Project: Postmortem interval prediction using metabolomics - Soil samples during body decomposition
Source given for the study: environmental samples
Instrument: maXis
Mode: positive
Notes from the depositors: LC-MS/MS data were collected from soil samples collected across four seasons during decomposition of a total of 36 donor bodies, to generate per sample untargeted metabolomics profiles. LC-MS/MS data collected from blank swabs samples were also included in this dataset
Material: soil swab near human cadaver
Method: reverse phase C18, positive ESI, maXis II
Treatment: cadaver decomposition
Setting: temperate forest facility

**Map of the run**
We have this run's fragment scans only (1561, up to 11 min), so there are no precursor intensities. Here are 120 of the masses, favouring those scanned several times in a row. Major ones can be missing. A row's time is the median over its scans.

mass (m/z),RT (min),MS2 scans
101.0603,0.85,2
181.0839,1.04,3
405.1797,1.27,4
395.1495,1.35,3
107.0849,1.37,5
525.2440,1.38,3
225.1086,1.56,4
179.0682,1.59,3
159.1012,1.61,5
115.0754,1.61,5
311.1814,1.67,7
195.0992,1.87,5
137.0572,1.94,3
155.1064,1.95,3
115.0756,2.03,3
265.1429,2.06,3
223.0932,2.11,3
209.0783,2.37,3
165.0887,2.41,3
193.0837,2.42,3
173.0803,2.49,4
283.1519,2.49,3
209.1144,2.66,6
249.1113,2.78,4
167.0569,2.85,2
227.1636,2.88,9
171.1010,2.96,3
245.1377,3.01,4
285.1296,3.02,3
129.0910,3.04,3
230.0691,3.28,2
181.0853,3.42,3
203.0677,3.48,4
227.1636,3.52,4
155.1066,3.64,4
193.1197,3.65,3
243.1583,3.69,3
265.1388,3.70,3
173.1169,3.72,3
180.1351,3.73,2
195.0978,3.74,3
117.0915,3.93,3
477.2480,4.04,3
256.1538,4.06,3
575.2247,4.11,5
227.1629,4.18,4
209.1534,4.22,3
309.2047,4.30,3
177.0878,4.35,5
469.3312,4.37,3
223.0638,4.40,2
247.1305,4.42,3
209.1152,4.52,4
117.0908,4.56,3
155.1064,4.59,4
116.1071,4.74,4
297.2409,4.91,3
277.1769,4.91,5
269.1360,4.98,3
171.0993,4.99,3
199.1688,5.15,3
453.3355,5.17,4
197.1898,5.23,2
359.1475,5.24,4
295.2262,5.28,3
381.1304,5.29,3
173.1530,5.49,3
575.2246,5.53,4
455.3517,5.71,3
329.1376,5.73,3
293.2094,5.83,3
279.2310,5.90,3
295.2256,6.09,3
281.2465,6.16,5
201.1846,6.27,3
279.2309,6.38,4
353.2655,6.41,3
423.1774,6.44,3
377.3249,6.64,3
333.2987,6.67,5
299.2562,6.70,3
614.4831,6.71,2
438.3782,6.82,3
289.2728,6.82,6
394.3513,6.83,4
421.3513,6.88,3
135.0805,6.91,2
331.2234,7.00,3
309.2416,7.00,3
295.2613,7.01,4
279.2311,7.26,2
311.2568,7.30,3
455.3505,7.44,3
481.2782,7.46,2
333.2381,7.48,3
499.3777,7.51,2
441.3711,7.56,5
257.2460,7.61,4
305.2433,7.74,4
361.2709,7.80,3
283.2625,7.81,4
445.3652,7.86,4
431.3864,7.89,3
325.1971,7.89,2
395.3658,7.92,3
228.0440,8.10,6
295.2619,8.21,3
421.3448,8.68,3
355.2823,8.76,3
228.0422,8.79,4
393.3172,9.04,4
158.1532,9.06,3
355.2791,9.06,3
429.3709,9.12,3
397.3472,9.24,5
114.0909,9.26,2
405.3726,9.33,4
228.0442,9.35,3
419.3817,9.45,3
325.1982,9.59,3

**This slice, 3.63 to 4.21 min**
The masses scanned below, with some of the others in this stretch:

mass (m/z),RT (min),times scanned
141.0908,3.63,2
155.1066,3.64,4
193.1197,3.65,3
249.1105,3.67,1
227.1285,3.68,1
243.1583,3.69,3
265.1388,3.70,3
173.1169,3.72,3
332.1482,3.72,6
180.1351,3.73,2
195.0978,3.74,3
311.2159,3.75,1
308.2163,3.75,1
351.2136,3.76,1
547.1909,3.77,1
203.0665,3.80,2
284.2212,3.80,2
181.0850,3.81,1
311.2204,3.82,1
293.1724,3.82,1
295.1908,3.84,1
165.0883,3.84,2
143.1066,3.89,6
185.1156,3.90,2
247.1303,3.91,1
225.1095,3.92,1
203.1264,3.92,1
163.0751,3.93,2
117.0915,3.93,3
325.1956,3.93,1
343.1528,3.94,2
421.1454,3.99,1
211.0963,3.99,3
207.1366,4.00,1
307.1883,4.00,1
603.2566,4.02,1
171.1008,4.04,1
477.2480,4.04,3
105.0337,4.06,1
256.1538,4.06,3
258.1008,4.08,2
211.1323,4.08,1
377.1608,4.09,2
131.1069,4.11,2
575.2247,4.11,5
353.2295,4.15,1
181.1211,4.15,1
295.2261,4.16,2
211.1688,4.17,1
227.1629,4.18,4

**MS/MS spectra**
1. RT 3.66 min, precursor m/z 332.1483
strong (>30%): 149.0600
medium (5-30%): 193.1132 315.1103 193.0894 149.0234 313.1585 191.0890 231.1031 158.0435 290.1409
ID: Best ion formula, uncertain: C18H22NO5+. Estimated probability 0.79.
Annotated peaks:
  290.1409 C16H20NO4+
  231.1031 C14H15O3+
  158.0435 C6H8NO4+
  149.0600 C9H9O2+
  149.0234 C8H5O3+
Structure candidates for C18H18O5 [M+NH4]+, most likely first:
  Diethylene glycol dibenzoate, O=C(OCCOCCOC(=O)c1ccccc1)c1ccccc1 (18%)
  something else (82%)

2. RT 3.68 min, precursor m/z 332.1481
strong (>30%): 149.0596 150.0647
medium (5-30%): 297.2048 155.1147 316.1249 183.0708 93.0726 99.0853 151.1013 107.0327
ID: Best ion formula, uncertain: C18H22NO5+. Estimated probability 0.57.
Annotated peaks:
  149.0596 C9H9O2+
  107.0327 C3H7O4+

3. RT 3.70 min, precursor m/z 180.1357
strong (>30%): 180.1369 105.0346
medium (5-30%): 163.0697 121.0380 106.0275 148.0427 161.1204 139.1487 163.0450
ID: Best ion formula, uncertain: C9H19NNaO+. This ion alone may not settle the call.

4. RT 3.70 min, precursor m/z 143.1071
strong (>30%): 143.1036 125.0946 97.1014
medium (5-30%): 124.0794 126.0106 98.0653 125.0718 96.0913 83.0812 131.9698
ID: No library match. Tentative formulas, best first: C8H15O2+, score 0.93. If right, neutral C8H14O2, [M+H]+. Under C8H15O2+: fragments: 125.0946 C8H13O+, 97.1014 C7H13+. Neutral losses: CH2O2 to 97.1014.

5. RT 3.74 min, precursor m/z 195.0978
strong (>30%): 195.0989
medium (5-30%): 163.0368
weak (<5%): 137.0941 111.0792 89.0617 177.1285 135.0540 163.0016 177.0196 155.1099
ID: Ion formula C9H16NaO3+; adduct and structure open. This ion alone may not settle the call.

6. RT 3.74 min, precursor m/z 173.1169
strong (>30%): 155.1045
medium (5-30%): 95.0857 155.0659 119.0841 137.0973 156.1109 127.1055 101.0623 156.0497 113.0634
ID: Ion formula C9H17O3+; adduct and structure open. A better scan would help confirm this.

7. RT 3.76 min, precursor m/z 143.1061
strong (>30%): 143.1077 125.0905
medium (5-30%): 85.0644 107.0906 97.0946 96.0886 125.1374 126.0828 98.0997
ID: Ion formula C8H15O2+; adduct and structure open.

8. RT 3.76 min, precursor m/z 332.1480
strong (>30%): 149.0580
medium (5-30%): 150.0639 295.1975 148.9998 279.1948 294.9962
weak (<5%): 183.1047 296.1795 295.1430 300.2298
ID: Best ion formula, uncertain: C18H22NO5+. Estimated probability 0.56.
Annotated peaks:
  149.0580 C9H9O2+

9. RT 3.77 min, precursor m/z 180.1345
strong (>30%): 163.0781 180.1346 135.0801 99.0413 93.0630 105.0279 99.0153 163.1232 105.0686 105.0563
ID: Best ion formula, uncertain: C9H19NNaO+. This ion alone may not settle the call. Much of the strong signal is not assigned to this ion.

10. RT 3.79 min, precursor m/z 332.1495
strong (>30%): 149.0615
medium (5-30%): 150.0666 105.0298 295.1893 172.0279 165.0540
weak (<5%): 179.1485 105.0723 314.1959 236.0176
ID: Ion formula C18H22NO5+; adduct and structure open. A better scan would help confirm this. Estimated probability 0.96.
Annotated peaks:
  165.0540 C9H9O3+
  149.0615 C9H9O2+

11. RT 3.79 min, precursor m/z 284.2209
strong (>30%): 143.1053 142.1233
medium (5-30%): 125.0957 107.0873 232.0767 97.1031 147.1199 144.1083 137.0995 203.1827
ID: Best ion formula, uncertain: C16H30NO3+.

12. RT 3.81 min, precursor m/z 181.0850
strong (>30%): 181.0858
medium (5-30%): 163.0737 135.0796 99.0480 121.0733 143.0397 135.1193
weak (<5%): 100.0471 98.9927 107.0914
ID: Ion formula C10H13O3+; adduct and structure open.

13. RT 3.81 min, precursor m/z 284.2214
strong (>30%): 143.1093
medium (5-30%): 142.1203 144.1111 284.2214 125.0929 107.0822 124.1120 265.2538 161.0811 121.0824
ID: Best ion formula, uncertain: C16H30NO3+. A better scan would help confirm this. Much of the strong signal is not assigned to this ion.

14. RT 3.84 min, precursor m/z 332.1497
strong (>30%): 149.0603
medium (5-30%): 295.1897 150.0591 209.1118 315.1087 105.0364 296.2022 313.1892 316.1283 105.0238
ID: Best ion formula, uncertain: C18H22NO5+. Estimated probability 0.54.
Annotated peaks:
  149.0603 C9H9O2+

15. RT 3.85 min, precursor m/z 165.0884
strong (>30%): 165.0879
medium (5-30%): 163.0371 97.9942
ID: Ion formula C8H14NaO2+; adduct and structure open. This ion alone may not settle the call.

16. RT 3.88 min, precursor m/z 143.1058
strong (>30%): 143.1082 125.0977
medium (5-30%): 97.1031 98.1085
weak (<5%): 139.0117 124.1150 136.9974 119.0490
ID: Ion C8H15O2+, likely [M+H]+ of C8H14O2; structure open. A better scan would help confirm this. Estimated probability 0.92.
Annotated peaks:
  143.1082 C8H15O2+ precursor
  125.0977 C8H13O+
Structure candidates for C8H14O2 [M+H]+, most likely first:
  CCCC1CCCC(=O)O1 (34%)
  gamma-Octanolactone, CCCCC1CCC(=O)O1 (11%)
  something else (55%)

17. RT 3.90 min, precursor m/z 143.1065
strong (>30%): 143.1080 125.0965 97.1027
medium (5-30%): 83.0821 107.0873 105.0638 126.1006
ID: Ion formula C8H15O2+; adduct and structure open. Estimated probability 1.00.
Annotated peaks:
  143.1080 C8H15O2+ precursor
  125.0965 C8H13O+
  107.0873 C8H11+
  97.1027 C7H13+

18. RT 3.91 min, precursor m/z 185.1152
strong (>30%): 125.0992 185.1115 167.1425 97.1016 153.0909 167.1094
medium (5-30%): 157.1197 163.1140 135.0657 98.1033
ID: Ion formula C10H17O3+; adduct and structure open. A better scan would help confirm this. Much of the strong signal is not assigned to this ion.

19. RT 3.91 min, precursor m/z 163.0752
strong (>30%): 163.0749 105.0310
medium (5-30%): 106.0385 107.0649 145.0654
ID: Ion formula C10H11O2+; adduct and structure open. A better scan would help confirm this.

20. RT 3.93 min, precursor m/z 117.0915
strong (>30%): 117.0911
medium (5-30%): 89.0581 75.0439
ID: Ion C6H13O2+, likely [M+H]+ of C6H12O2; structure open. Estimated probability 0.99.
Annotated peaks:
  117.0911 C6H13O2+ precursor
  89.0581 C4H9O2+
  75.0439 C3H7O2+
Structure candidates for C6H12O2 [M+H]+, most likely first:
  hexanoate, CCCCCC(=O)O (25%)
  2-Methylvaleric Acid, CCCC(C)C(=O)O (21%)
  Methyl pentanoate, CCCCC(=O)OC (19%)
  4-Methylvaleric acid, CC(C)CCC(=O)O (5%)
  2-ethylbutyric acid, CCC(CC)C(=O)O (4%)
  something else (26%)

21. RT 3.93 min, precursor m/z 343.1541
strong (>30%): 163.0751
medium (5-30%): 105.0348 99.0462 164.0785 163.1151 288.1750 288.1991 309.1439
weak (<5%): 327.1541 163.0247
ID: [M+H]+ of C20H22O5; best candidate, uncertain: Di(propylene glycol) dibenzoate, CC(COCC(C)OC(=O)c1ccccc1)OC(=O)c1ccccc1. Estimated probability 0.54.
Annotated peaks:
  163.0751 C10H11O2+
  105.0348 C7H5O+
Structure candidates for C20H22O5 [M+H]+, most likely first:
  Di(propylene glycol) dibenzoate, CC(COCC(C)OC(=O)c1ccccc1)OC(=O)c1ccccc1 (54%)
  3-(3-benzoyloxypropoxy)propyl benzoate, O=C(OCCCOCCCOC(=O)c1ccccc1)c1ccccc1 (7%)
  2-(2-benzoyloxypropoxy)propyl benzoate, CC(COC(=O)c1ccccc1)OCC(C)OC(=O)c1ccccc1 (7%)
  something else (32%)

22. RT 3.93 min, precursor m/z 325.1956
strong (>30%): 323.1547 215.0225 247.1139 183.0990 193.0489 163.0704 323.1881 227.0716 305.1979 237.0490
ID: Best ion formula, uncertain: C16H30NaO5+. This ion alone may not settle the call. Much of the strong signal is not assigned to this ion.

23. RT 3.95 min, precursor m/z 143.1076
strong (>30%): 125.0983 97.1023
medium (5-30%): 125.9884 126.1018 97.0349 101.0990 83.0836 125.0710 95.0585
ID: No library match. Formula: undetermined. Neutral losses: H2O to 125.0983, CH2O2 to 97.1023. Low-mass fragments fit 97.1023 C7H13+.

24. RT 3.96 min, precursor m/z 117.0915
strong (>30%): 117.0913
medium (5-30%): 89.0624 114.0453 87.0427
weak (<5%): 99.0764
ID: Best ion formula, uncertain: C6H13O2+.

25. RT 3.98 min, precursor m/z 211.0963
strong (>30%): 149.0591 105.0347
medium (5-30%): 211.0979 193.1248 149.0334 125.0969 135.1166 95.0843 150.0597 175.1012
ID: [M+H]+ of C11H14O4; best candidate, uncertain: 2-(2-Hydroxyethoxy)ethyl benzoate, O=C(OCCOCCO)c1ccccc1. Estimated probability 0.51.
Annotated peaks:
  211.0979 C11H15O4+ precursor
  149.0591 C9H9O2+
  125.0969 C8H13O+
  105.0347 C7H5O+
  95.0843 C7H11+
Structure candidates for C11H14O4 [M+H]+, most likely first:
  2-(2-Hydroxyethoxy)ethyl benzoate, O=C(OCCOCCO)c1ccccc1 (51%)
  something else (49%)

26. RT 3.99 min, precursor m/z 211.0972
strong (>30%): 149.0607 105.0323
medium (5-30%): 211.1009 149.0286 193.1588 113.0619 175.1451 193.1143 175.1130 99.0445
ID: Ion C11H15O4+, likely [M+H]+ of C11H14O4; structure open. A better scan would help confirm this. Estimated probability 0.76.
Annotated peaks:
  149.0607 C9H9O2+
  105.0323 C7H5O+
  99.0445 C5H7O2+
Structure candidates for C11H14O4 [M+H]+, most likely first:
  2-(2-Hydroxyethoxy)ethyl benzoate, O=C(OCCOCCO)c1ccccc1 (36%)
  something else (64%)

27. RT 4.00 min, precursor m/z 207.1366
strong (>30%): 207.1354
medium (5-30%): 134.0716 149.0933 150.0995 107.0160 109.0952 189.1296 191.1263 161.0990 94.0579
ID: Best ion formula, uncertain: C11H20NaO2+. This ion alone may not settle the call.

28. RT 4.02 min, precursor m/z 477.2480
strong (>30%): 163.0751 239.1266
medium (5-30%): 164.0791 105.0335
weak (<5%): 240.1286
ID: Ion formula C26H37O8+; adduct and structure open. Estimated probability 0.99.
Annotated peaks:
  239.1266 C13H19O4+
  163.0751 C10H11O2+
  105.0335 C7H5O+

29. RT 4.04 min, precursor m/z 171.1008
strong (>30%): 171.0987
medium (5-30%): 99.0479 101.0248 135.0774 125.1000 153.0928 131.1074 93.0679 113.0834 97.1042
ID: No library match. Formula: undetermined.

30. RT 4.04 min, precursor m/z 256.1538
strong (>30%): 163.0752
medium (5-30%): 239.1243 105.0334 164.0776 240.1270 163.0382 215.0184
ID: Ion C13H22NO4+, likely [M+NH4]+ of C13H18O4; structure open. A better scan would help confirm this. Estimated probability 0.90.
Annotated peaks:
  163.0752 C10H11O2+
  105.0334 C7H5O+

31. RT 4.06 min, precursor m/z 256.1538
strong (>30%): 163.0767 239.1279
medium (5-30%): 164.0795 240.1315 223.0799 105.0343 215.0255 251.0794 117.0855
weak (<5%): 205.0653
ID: Ion C13H22NO4+, likely [M+NH4]+ of C13H18O4; structure open. A better scan would help confirm this. Estimated probability 0.90.
Annotated peaks:
  239.1279 C13H19O4+
  163.0767 C10H11O2+
  105.0343 C7H5O+

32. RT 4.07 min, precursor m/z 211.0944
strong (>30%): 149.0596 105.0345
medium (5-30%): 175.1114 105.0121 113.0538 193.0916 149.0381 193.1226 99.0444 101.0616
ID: Ion formula C11H15O4+; adduct and structure open. A better scan would help confirm this.

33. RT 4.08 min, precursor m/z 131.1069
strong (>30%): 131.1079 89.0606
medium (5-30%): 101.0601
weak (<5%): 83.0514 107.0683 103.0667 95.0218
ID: Ion C7H15O2+, likely [M+H]+ of C7H14O2; structure open. A better scan would help confirm this. Estimated probability 0.93.
Annotated peaks:
  131.1079 C7H15O2+ precursor
  101.0601 C5H9O2+
Structure candidates for C7H14O2 [M+H]+, most likely first:
  Heptanoate, CCCCCCC(=O)O (25%)
  2-methylhexanoic acid, CCCCC(C)C(=O)O (9%)
  CCCC(C)CC(=O)O (6%)
  CCC(C)CCC(=O)O (6%)
  Methyl hexanoate, CCCCCC(=O)OC (5%)
  something else (49%)

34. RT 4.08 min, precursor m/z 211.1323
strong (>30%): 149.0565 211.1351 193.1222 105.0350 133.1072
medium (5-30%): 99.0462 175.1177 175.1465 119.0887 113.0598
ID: Best ion formula, uncertain: C12H19O3+. Much of the strong signal is not assigned to this ion.

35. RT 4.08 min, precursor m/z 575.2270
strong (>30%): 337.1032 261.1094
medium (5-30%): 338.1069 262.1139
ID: Best ion formula, uncertain: C31H36NaO9+. Estimated probability 0.60.

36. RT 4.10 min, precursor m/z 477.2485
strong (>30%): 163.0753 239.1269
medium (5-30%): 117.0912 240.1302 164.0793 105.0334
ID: Comes out with scan 30, and together they fit one molecule, C13H18O4, as [M+NH4]+ there and [2M+H]+ here. The ion is then C26H37O8+.
Annotated peaks:
  239.1269 C13H19O4+
  163.0753 C10H11O2+
  117.0912 C6H13O2+
  105.0334 C7H5O+

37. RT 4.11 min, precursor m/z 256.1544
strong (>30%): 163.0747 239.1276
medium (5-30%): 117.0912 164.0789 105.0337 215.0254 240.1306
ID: Ion C13H22NO4+, likely [M+NH4]+ of C13H18O4; structure open. Estimated probability 0.99.
Annotated peaks:
  239.1276 C13H19O4+
  163.0747 C10H11O2+
  117.0912 C6H13O2+
  105.0337 C7H5O+

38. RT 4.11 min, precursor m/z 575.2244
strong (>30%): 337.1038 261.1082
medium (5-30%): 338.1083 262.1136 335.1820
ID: Best ion formula, uncertain: C31H36NaO9+. Estimated probability 0.60.
Annotated peaks:
  261.1082 C13H18NaO4+

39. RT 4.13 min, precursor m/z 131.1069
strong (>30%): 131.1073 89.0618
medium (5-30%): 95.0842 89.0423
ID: Ion formula C7H15O2+; adduct and structure open. A better scan would help confirm this.

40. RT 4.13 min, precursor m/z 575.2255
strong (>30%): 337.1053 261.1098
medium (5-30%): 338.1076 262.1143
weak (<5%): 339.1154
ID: Best ion formula, uncertain: C31H36NaO9+. Estimated probability 0.60.

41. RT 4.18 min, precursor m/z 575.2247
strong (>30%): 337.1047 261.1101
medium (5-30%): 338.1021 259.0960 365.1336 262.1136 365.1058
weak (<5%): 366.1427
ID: Ion C31H36NaO9+, likely [M+Na]+ of C31H36O9; structure open. A better scan would help confirm this. Estimated probability 0.74.
Annotated peaks:
  365.1336 C20H22NaO5+
  365.1058 C21H17O6+

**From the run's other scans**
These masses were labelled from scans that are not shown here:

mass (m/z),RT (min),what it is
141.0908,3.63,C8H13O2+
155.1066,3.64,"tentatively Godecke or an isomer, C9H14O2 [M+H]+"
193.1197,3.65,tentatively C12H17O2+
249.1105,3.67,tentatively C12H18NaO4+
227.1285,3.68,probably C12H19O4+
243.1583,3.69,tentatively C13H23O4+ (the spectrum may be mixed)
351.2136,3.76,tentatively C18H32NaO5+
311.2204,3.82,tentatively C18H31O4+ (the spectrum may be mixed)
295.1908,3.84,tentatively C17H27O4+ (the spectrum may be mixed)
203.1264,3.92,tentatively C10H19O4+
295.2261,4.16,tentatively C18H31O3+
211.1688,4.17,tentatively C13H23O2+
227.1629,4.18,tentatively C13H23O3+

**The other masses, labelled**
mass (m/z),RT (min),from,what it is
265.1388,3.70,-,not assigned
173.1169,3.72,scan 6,probably C9H17O3+
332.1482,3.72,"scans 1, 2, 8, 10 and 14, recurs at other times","tentatively C18H22NO5+ (perhaps background, or a peak's tail)"
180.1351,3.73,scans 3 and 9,tentatively C9H19NNaO+
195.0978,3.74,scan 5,probably C9H16NaO3+
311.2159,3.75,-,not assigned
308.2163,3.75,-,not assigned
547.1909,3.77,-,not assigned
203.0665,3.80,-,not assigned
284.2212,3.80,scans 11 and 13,tentatively C16H30NO3+
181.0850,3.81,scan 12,probably C10H13O3+
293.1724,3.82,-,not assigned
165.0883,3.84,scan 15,probably C8H14NaO2+
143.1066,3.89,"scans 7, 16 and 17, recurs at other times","probably C8H14O2 [M+H]+ (perhaps background, or a peak's tail)"
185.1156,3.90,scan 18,probably C10H17O3+ (the spectrum may be mixed)
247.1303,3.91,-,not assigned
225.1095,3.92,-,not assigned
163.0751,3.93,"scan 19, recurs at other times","probably C10H11O2+ (perhaps background, or a peak's tail)"
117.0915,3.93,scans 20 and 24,probably C6H12O2 [M+H]+
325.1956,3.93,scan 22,tentatively C16H30NaO5+ (the spectrum may be mixed)
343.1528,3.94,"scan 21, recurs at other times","tentatively Di(propylene glycol) dibenzoate, C20H22O5 [M+H]+, usually a lab contaminant (perhaps background, or a peak's tail)"
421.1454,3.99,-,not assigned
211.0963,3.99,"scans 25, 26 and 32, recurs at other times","tentatively 2-(2-Hydroxyethoxy)ethyl benzoate, C11H14O4 [M+H]+, usually a lab contaminant (perhaps background, or a peak's tail)"
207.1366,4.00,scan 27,tentatively C11H20NaO2+
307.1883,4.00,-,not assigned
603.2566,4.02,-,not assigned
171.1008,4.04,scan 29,not assigned
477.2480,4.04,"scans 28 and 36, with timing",probably [2M+H]+ of the molecule that gives 256.1538 (C13H18O4)
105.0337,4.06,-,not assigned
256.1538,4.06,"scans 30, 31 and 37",probably C13H18O4 [M+NH4]+
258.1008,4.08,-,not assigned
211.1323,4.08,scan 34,tentatively C12H19O3+ (the spectrum may be mixed)
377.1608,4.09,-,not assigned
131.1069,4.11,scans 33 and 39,probably C7H14O2 [M+H]+
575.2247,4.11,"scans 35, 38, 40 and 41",probably C31H36O9 [M+Na]+
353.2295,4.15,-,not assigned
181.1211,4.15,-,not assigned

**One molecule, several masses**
- At 4.06 min, 2 masses probably come from one molecule, C13H18O4: 256.1538 [M+NH4]+ and 477.2480 [2M+H]+.